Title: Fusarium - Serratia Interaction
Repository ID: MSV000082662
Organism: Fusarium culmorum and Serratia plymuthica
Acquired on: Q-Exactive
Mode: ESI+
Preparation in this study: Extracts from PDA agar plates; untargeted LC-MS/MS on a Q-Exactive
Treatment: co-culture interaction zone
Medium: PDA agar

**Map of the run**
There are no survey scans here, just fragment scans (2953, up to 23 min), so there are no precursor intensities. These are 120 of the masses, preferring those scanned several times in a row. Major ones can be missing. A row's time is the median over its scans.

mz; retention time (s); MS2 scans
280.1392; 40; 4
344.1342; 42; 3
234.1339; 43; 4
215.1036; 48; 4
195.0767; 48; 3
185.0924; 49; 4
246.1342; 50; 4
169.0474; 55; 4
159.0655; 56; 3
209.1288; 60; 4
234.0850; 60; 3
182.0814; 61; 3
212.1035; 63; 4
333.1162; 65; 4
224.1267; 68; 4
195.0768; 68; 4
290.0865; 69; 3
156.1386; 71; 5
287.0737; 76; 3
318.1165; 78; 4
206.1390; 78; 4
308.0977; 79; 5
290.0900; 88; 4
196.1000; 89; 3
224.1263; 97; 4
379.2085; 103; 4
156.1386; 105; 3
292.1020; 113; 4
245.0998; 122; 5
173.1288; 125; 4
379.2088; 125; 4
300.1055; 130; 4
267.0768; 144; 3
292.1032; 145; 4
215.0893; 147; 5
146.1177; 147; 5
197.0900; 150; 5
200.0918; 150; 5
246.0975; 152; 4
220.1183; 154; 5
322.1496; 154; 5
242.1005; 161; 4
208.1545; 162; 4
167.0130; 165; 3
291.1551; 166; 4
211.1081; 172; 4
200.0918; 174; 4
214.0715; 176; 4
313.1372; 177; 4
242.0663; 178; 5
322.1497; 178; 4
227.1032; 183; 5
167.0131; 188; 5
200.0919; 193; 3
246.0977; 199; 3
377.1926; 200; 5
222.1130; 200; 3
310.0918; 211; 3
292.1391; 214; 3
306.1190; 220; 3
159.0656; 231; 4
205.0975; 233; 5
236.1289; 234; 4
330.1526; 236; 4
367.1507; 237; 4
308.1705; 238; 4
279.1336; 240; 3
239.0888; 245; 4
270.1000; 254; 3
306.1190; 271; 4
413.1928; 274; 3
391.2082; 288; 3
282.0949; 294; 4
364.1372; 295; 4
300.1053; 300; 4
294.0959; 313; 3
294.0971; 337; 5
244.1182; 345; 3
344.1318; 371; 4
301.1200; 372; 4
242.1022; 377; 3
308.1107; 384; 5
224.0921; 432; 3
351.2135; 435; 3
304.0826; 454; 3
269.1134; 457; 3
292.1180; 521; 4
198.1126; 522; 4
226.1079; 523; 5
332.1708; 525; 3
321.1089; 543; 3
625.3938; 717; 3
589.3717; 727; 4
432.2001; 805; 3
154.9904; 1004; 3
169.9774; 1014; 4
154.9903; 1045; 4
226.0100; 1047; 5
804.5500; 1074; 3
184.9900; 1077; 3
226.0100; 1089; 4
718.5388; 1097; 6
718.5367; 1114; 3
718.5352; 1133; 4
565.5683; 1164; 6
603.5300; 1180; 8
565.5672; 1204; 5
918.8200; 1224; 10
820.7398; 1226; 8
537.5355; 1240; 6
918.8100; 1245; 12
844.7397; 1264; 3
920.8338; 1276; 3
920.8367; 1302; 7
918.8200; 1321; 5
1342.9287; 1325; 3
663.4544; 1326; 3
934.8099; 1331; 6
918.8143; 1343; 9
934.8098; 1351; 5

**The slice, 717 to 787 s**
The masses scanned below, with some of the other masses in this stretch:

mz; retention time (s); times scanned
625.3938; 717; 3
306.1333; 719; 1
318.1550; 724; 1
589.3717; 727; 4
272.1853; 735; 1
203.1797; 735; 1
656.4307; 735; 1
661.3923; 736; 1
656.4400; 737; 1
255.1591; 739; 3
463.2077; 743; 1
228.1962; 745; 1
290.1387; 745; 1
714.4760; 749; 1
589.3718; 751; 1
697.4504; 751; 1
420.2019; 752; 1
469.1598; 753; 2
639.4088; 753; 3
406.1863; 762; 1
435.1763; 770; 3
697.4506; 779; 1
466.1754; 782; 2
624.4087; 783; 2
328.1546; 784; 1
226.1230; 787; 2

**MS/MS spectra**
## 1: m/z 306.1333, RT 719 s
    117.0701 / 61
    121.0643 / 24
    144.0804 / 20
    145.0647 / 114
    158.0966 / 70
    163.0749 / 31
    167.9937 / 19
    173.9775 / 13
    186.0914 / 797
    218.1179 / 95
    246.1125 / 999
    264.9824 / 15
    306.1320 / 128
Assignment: C16H20NO5+; most likely C16H19NO5 as [M+H]+. No structure assigned. Class: Carboxylic acids and derivatives.
Candidates for C16H19NO5 [M+H]+, with the chance of each:
COC(=O)C1CCC(=O)N1C(Cc1ccccc1)C(=O)OC (in silico) (0.11)
other (0.89)
Annotated peaks:
117.0701: C9H9+
145.0647: C10H9O+
158.0966: C11H12N+
186.0914: C12H12NO+
218.1179: C13H16NO2+ loss of C3H4O3
246.1125: C14H16NO3+ loss of C2H4O2
306.1320: precursor

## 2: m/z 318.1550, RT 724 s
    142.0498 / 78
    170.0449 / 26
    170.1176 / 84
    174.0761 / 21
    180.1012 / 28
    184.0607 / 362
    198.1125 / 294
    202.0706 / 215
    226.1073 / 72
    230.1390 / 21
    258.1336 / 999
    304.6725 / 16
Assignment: C14H24NO7+; most likely C14H23NO7 as [M+H]+. No structure assigned. Class: Carboxylic acids and derivatives.
Annotated peaks:
142.0498: C6H8NO3+
170.1176: C9H16NO2+
184.0607: C8H10NO4+
198.1125: C10H16NO3+
202.0706: C8H12NO5+
226.1073: C11H16NO4+ loss of C3H8O3
258.1336: C12H20NO5+ loss of C2H4O2

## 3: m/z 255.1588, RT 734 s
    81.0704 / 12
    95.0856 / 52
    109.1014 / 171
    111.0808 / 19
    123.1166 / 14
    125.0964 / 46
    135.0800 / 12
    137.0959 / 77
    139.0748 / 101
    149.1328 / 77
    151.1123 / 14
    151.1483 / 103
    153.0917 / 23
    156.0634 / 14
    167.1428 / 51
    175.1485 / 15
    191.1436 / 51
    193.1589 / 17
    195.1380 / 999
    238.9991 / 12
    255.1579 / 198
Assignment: C14H23O4+; most likely C14H22O4 as [M+H]+. No structure assigned.
Annotated peaks:
95.0856: C7H11+
109.1014: C8H13+
125.0964: C8H13O+
137.0959: C9H13O+
139.0748: C8H11O2+
149.1328: C11H17+
151.1483: C11H19+
167.1428: C11H19O+ loss of C3H4O3
191.1436: C13H19O+ loss of CH2O2 + H2O
195.1380: C12H19O2+ loss of C2H4O2
255.1579: precursor

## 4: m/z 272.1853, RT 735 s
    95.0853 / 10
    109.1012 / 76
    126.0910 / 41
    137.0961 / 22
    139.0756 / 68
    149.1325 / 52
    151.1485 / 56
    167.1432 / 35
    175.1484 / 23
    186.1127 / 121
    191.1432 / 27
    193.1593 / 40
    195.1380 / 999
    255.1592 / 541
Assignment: Elutes with scan 3, and together they fit one molecule, C14H22O4, as [M+H]+ there and [M+NH4]+ here. So this ion is probably C14H26NO4+.
Annotated peaks:
109.1012: C8H13+
139.0756: C8H11O2+
149.1325: C11H17+
151.1485: C11H19+
186.1127: C9H16NO3+ loss of C5H10O
193.1593: C13H21O+ loss of CH5NO3
195.1380: C12H19O2+ loss of C2H7NO2
255.1592: C14H23O4+ loss of NH3

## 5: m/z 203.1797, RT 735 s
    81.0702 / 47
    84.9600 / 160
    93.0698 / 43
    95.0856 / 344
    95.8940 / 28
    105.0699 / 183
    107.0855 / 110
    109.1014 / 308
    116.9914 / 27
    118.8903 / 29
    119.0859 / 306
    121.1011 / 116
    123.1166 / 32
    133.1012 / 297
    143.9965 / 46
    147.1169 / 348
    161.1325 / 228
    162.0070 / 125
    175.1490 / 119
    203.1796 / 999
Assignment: Ion formula C15H23+; adduct and structure open.
Annotated peaks:
81.0702: C6H9+
93.0698: C7H9+
95.0856: C7H11+
105.0699: C8H9+ loss of C7H14
107.0855: C8H11+ loss of C7H12
109.1014: C8H13+ loss of C7H10
119.0859: C9H11+ loss of C6H12
121.1011: C9H13+ loss of C6H10
123.1166: C9H15+ loss of C6H8
133.1012: C10H13+ loss of C5H10
147.1169: C11H15+ loss of C4H8
161.1325: C12H17+ loss of C3H6
175.1490: C13H19+ loss of C2H4
203.1796: precursor

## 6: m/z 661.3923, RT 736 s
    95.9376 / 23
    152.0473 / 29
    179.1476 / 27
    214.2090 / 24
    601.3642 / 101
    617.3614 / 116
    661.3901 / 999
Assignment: Best ion formula, uncertain: C31H54N6NaO8+. Another ion of the same compound would help confirm this.

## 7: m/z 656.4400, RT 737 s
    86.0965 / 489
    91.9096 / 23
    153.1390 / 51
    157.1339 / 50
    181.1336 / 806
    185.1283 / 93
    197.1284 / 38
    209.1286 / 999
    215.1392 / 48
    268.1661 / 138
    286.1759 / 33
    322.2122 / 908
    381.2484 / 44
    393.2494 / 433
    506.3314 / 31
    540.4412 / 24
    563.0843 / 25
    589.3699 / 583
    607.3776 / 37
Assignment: C31H58N7O8+; most likely C31H54N6O8 as [M+NH4]+. No structure assigned.
Annotated peaks:
86.0965: C5H12N+
153.1390: C9H17N2+
157.1339: C8H17N2O+
181.1336: C10H17N2O+
185.1283: C9H17N2O2+
209.1286: C11H17N2O2+
215.1392: C10H19N2O3+
268.1661: C13H22N3O3+
322.2122: C17H28N3O3+
589.3699: C30H49N6O6+

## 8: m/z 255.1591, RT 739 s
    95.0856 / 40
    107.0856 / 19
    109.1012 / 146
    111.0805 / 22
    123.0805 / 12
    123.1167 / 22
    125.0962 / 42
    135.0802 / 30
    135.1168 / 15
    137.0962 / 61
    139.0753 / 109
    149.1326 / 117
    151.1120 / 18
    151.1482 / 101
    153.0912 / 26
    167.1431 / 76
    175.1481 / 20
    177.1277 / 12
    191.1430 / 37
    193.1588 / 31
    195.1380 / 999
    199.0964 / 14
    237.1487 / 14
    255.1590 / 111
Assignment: Ion formula C14H23O4+; adduct and structure open.
Annotated peaks:
109.1012: C8H13+
125.0962: C8H13O+
137.0962: C9H13O+
139.0753: C8H11O2+
149.1326: C11H17+
151.1482: C11H19+
167.1431: C11H19O+ loss of C3H4O3
195.1380: C12H19O2+ loss of C2H4O2
255.1590: precursor

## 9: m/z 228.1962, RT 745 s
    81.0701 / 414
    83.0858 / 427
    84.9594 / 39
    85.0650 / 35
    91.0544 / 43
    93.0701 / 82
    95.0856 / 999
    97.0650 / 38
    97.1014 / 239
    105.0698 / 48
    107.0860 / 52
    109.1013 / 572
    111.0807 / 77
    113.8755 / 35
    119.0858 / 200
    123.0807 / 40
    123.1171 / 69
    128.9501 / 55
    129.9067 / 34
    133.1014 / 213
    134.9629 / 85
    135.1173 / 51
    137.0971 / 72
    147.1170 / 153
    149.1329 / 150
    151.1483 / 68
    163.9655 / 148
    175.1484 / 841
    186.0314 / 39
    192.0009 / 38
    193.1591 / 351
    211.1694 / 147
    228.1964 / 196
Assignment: Ion formula C13H26NO2+; adduct and structure open. Class: Fatty Acyls.
Annotated peaks:
81.0701: C6H9+
83.0858: C6H11+
91.0544: C7H7+
93.0701: C7H9+
95.0856: C7H11+
97.1014: C7H13+
105.0698: C8H9+
107.0860: C8H11+
109.1013: C8H13+
111.0807: C7H11O+
119.0858: C9H11+
123.1171: C9H15+
133.1014: C10H13+
135.1173: C10H15+
147.1170: C11H15+
149.1329: C11H17+
151.1483: C11H19+ loss of C2H7NO2
175.1484: C13H19+ loss of 2 H2O + NH3
193.1591: C13H21O+ loss of H2O + NH3
211.1694: C13H23O2+ loss of NH3
228.1964: precursor

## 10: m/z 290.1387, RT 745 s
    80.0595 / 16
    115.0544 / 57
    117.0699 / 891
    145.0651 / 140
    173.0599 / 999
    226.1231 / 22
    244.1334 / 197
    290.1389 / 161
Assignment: C16H20NO4+; most likely C16H19NO4 as [M+H]+. No structure assigned. Class: Carboxylic acids and derivatives.
Candidates for C16H19NO4 [M+H]+, with the chance of each:
Cc1c(C(=O)NC(C(=O)O)C(C)C)oc2c(C)cccc12 (0.13)
Cc1cc2cc(C(=O)NC(C(=O)O)C(C)C)oc2cc1C (0.04)
CC(C)C(NC(=O)C1CCC(=O)c2ccccc21)C(=O)O (0.03)
other (0.80)
Annotated peaks:
115.0544: C9H7+
117.0699: C9H9+
145.0651: C10H9O+
173.0599: C11H9O2+
244.1334: C15H18NO2+ loss of CH2O2
290.1389: precursor

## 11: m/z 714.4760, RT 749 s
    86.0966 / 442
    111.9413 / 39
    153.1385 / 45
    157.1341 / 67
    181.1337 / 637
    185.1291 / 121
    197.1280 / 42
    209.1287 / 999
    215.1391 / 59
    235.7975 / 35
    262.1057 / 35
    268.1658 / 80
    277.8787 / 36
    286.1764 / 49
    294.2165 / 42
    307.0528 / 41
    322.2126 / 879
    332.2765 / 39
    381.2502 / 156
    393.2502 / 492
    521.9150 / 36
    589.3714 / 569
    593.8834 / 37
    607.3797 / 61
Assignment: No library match. Formula: undetermined. Low-mass fragments fit 157.1341 C8H17N2O+, 86.0966 C5H12N+. Possible markers: 86.0966 (leucine or isoleucine immonium).

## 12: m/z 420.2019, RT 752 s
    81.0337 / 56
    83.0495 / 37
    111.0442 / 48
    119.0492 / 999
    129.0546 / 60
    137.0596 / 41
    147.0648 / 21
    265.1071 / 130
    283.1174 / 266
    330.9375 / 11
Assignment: C22H30NO7+; most likely C22H26O7 as [M+NH4]+. No structure assigned.
Annotated peaks:
81.0337: C5H5O+
111.0442: C6H7O2+
119.0492: C8H7O+
129.0546: C6H9O3+
137.0596: C8H9O2+
265.1071: C14H17O5+
283.1174: C14H19O6+

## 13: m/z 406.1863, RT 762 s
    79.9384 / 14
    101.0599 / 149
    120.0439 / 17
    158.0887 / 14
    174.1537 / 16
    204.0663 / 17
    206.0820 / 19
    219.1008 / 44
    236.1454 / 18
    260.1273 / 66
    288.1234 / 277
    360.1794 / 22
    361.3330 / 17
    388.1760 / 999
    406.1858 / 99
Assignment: C21H28NO7+; most likely C21H27NO7 as [M+H]+. No structure assigned.
Annotated peaks:
101.0599: C5H9O2+
219.1008: C13H15O3+
260.1273: C15H18NO3+
288.1234: C16H18NO4+
388.1760: C21H26NO6+ loss of H2O
406.1858: precursor

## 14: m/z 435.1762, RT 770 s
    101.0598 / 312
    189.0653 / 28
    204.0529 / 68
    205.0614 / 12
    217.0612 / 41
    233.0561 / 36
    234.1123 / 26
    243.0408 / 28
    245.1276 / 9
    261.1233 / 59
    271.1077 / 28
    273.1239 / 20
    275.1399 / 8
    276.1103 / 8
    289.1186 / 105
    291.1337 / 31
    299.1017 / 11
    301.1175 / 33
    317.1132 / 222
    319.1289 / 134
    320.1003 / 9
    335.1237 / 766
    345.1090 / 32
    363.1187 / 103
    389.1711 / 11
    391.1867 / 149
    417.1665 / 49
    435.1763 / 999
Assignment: C21H27N2O8+; most likely C21H26N2O8 as [M+H]+. No structure assigned.
Annotated peaks:
101.0598: C5H9O2+
217.0612: C11H9N2O3+
233.0561: C11H9N2O4+
261.1233: C14H17N2O3+
289.1186: C15H17N2O4+
291.1337: C15H19N2O4+
301.1175: C16H17N2O4+
317.1132: C16H17N2O5+
319.1289: C16H19N2O5+
335.1237: C16H19N2O6+
345.1090: C17H17N2O6+ loss of C4H10O2
363.1187: C17H19N2O7+ loss of C4H8O
391.1867: C20H27N2O6+ loss of CO2
417.1665: C21H25N2O7+ loss of H2O
435.1763: precursor

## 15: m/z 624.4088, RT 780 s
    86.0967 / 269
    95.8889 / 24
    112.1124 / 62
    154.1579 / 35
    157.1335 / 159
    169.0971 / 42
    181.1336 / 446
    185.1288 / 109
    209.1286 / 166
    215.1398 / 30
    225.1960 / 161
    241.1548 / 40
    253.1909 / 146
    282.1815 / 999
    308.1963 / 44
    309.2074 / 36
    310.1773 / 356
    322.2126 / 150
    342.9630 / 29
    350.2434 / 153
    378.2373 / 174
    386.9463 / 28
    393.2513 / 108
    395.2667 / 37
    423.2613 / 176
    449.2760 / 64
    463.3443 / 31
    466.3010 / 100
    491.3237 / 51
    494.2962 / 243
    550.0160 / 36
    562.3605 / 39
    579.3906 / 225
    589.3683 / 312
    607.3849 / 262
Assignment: C30H54N7O7+; most likely C30H50N6O7 as [M+NH4]+. No structure assigned. Class: Carboxylic acids and derivatives.
Candidates for C30H50N6O7 [M+NH4]+, with the chance of each:
fusahexin, CC(C)CC1NC(=O)C(C)NC(=O)C(CC(C)C)NC(=O)C(CC(C)C)NC(=O)C2CCC3OC(C)C(NC1=O)C(=O)N32 (0.23)
other (0.77)
Annotated peaks:
86.0967: C5H12N+
112.1124: C7H14N+
157.1335: C8H17N2O+
169.0971: C8H13N2O2+
181.1336: C10H17N2O+
185.1288: C9H17N2O2+
209.1286: C11H17N2O2+
225.1960: C13H25N2O+
253.1909: C14H25N2O2+
282.1815: C14H24N3O3+
308.1963: C16H26N3O3+
322.2126: C17H28N3O3+
350.2434: C19H32N3O3+
393.2513: C20H33N4O4+
423.2613: C21H35N4O5+
449.2760: C23H37N4O5+
491.3237: C26H43N4O5+
494.2962: C24H40N5O6+
579.3906: C29H51N6O6+ loss of CH3NO
589.3683: C30H49N6O6+ loss of H2O + NH3
607.3849: C30H51N6O7+ loss of NH3

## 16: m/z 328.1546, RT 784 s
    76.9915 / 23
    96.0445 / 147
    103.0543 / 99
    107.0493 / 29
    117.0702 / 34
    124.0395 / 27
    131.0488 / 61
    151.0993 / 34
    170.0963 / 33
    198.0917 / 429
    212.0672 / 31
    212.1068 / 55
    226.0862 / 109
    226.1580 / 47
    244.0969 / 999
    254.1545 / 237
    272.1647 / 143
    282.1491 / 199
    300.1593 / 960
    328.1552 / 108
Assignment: Ion formula C19H22NO4+; adduct and structure open.
Annotated peaks:
96.0445: C5H6NO+
103.0543: C8H7+
131.0488: C9H7O+
198.0917: C13H12NO+
212.1068: C14H14NO+
226.0862: C14H12NO2+
226.1580: C16H20N+
244.0969: C14H14NO3+ loss of C5H8O
254.1545: C17H20NO+ loss of C2H2O3
272.1647: C17H22NO2+ loss of C2O2
282.1491: C18H20NO2+ loss of CH2O2
300.1593: C18H22NO3+ loss of CO
328.1552: precursor

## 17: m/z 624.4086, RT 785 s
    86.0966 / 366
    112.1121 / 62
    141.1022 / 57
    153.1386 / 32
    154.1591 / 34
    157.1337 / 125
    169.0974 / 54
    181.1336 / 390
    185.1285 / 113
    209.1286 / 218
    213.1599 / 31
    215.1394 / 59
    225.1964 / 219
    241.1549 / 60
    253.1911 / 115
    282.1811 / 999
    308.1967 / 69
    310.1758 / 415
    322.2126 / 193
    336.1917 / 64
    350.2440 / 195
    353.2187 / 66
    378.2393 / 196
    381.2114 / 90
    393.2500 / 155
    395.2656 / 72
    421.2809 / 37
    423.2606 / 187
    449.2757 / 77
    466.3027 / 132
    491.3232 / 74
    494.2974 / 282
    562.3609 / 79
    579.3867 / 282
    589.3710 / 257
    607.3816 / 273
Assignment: C30H54N7O7+; most likely C30H50N6O7 as [M+NH4]+. No structure assigned. Class: Carboxylic acids and derivatives.
Candidates for C30H50N6O7 [M+NH4]+, with the chance of each:
fusahexin, CC(C)CC1NC(=O)C(C)NC(=O)C(CC(C)C)NC(=O)C(CC(C)C)NC(=O)C2CCC3OC(C)C(NC1=O)C(=O)N32 (0.23)
other (0.77)
Annotated peaks:
86.0966: C5H12N+
112.1121: C7H14N+
141.1022: C7H13N2O+
157.1337: C8H17N2O+
169.0974: C8H13N2O2+
181.1336: C10H17N2O+
185.1285: C9H17N2O2+
209.1286: C11H17N2O2+
215.1394: C10H19N2O3+
225.1964: C13H25N2O+
241.1549: C12H21N2O3+
253.1911: C14H25N2O2+
282.1811: C14H24N3O3+
308.1967: C16H26N3O3+
310.1758: C15H24N3O4+
322.2126: C17H28N3O3+
350.2440: C19H32N3O3+
353.2187: C17H29N4O4+
378.2393: C20H32N3O4+
381.2114: C13H29N6O7+
393.2500: C20H33N4O4+
395.2656: C20H35N4O4+
423.2606: C21H35N4O5+
449.2757: C23H37N4O5+
466.3027: C23H40N5O5+
491.3232: C26H43N4O5+
494.2974: C24H40N5O6+
562.3609: C29H48N5O6+ loss of CH6N2O
579.3867: C29H51N6O6+ loss of CH3NO
589.3710: C30H49N6O6+ loss of H2O + NH3
607.3816: C30H51N6O7+ loss of NH3

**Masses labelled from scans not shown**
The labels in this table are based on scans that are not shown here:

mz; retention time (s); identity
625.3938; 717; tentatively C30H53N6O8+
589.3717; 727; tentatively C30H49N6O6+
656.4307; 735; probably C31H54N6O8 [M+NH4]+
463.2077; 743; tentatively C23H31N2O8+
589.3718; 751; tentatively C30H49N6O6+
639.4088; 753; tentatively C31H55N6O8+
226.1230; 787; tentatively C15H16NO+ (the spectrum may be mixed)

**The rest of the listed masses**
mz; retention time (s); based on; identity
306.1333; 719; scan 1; probably C16H19NO5 [M+H]+
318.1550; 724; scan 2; probably C14H23NO7 [M+H]+
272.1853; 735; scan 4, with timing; probably [M+NH4]+ of the molecule that gives 255.1591 (C14H22O4)
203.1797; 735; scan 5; C15H23+
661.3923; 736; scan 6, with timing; probably [M+Na]+ of the molecule that gives 656.4400 (C31H54N6O8)
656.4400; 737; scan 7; probably C31H54N6O8 [M+NH4]+
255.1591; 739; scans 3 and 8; probably C14H22O4 [M+H]+
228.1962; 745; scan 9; C13H26NO2+
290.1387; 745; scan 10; probably C16H19NO4 [M+H]+
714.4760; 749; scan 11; no label
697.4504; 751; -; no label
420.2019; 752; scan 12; probably C22H26O7 [M+NH4]+
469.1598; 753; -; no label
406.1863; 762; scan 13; probably C21H27NO7 [M+H]+
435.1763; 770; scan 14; probably C21H26N2O8 [M+H]+
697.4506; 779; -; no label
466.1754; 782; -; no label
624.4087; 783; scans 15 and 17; probably C30H50N6O7 [M+NH4]+
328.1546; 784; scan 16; C19H22NO4+

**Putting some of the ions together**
- At 737 s, 2 masses probably come from one molecule, C31H54N6O8: 656.4400 [M+NH4]+ and 661.3923 [M+Na]+.
- At 739 s, 2 masses probably come from one molecule, C14H22O4: 255.1591 [M+H]+ and 272.1853 [M+NH4]+.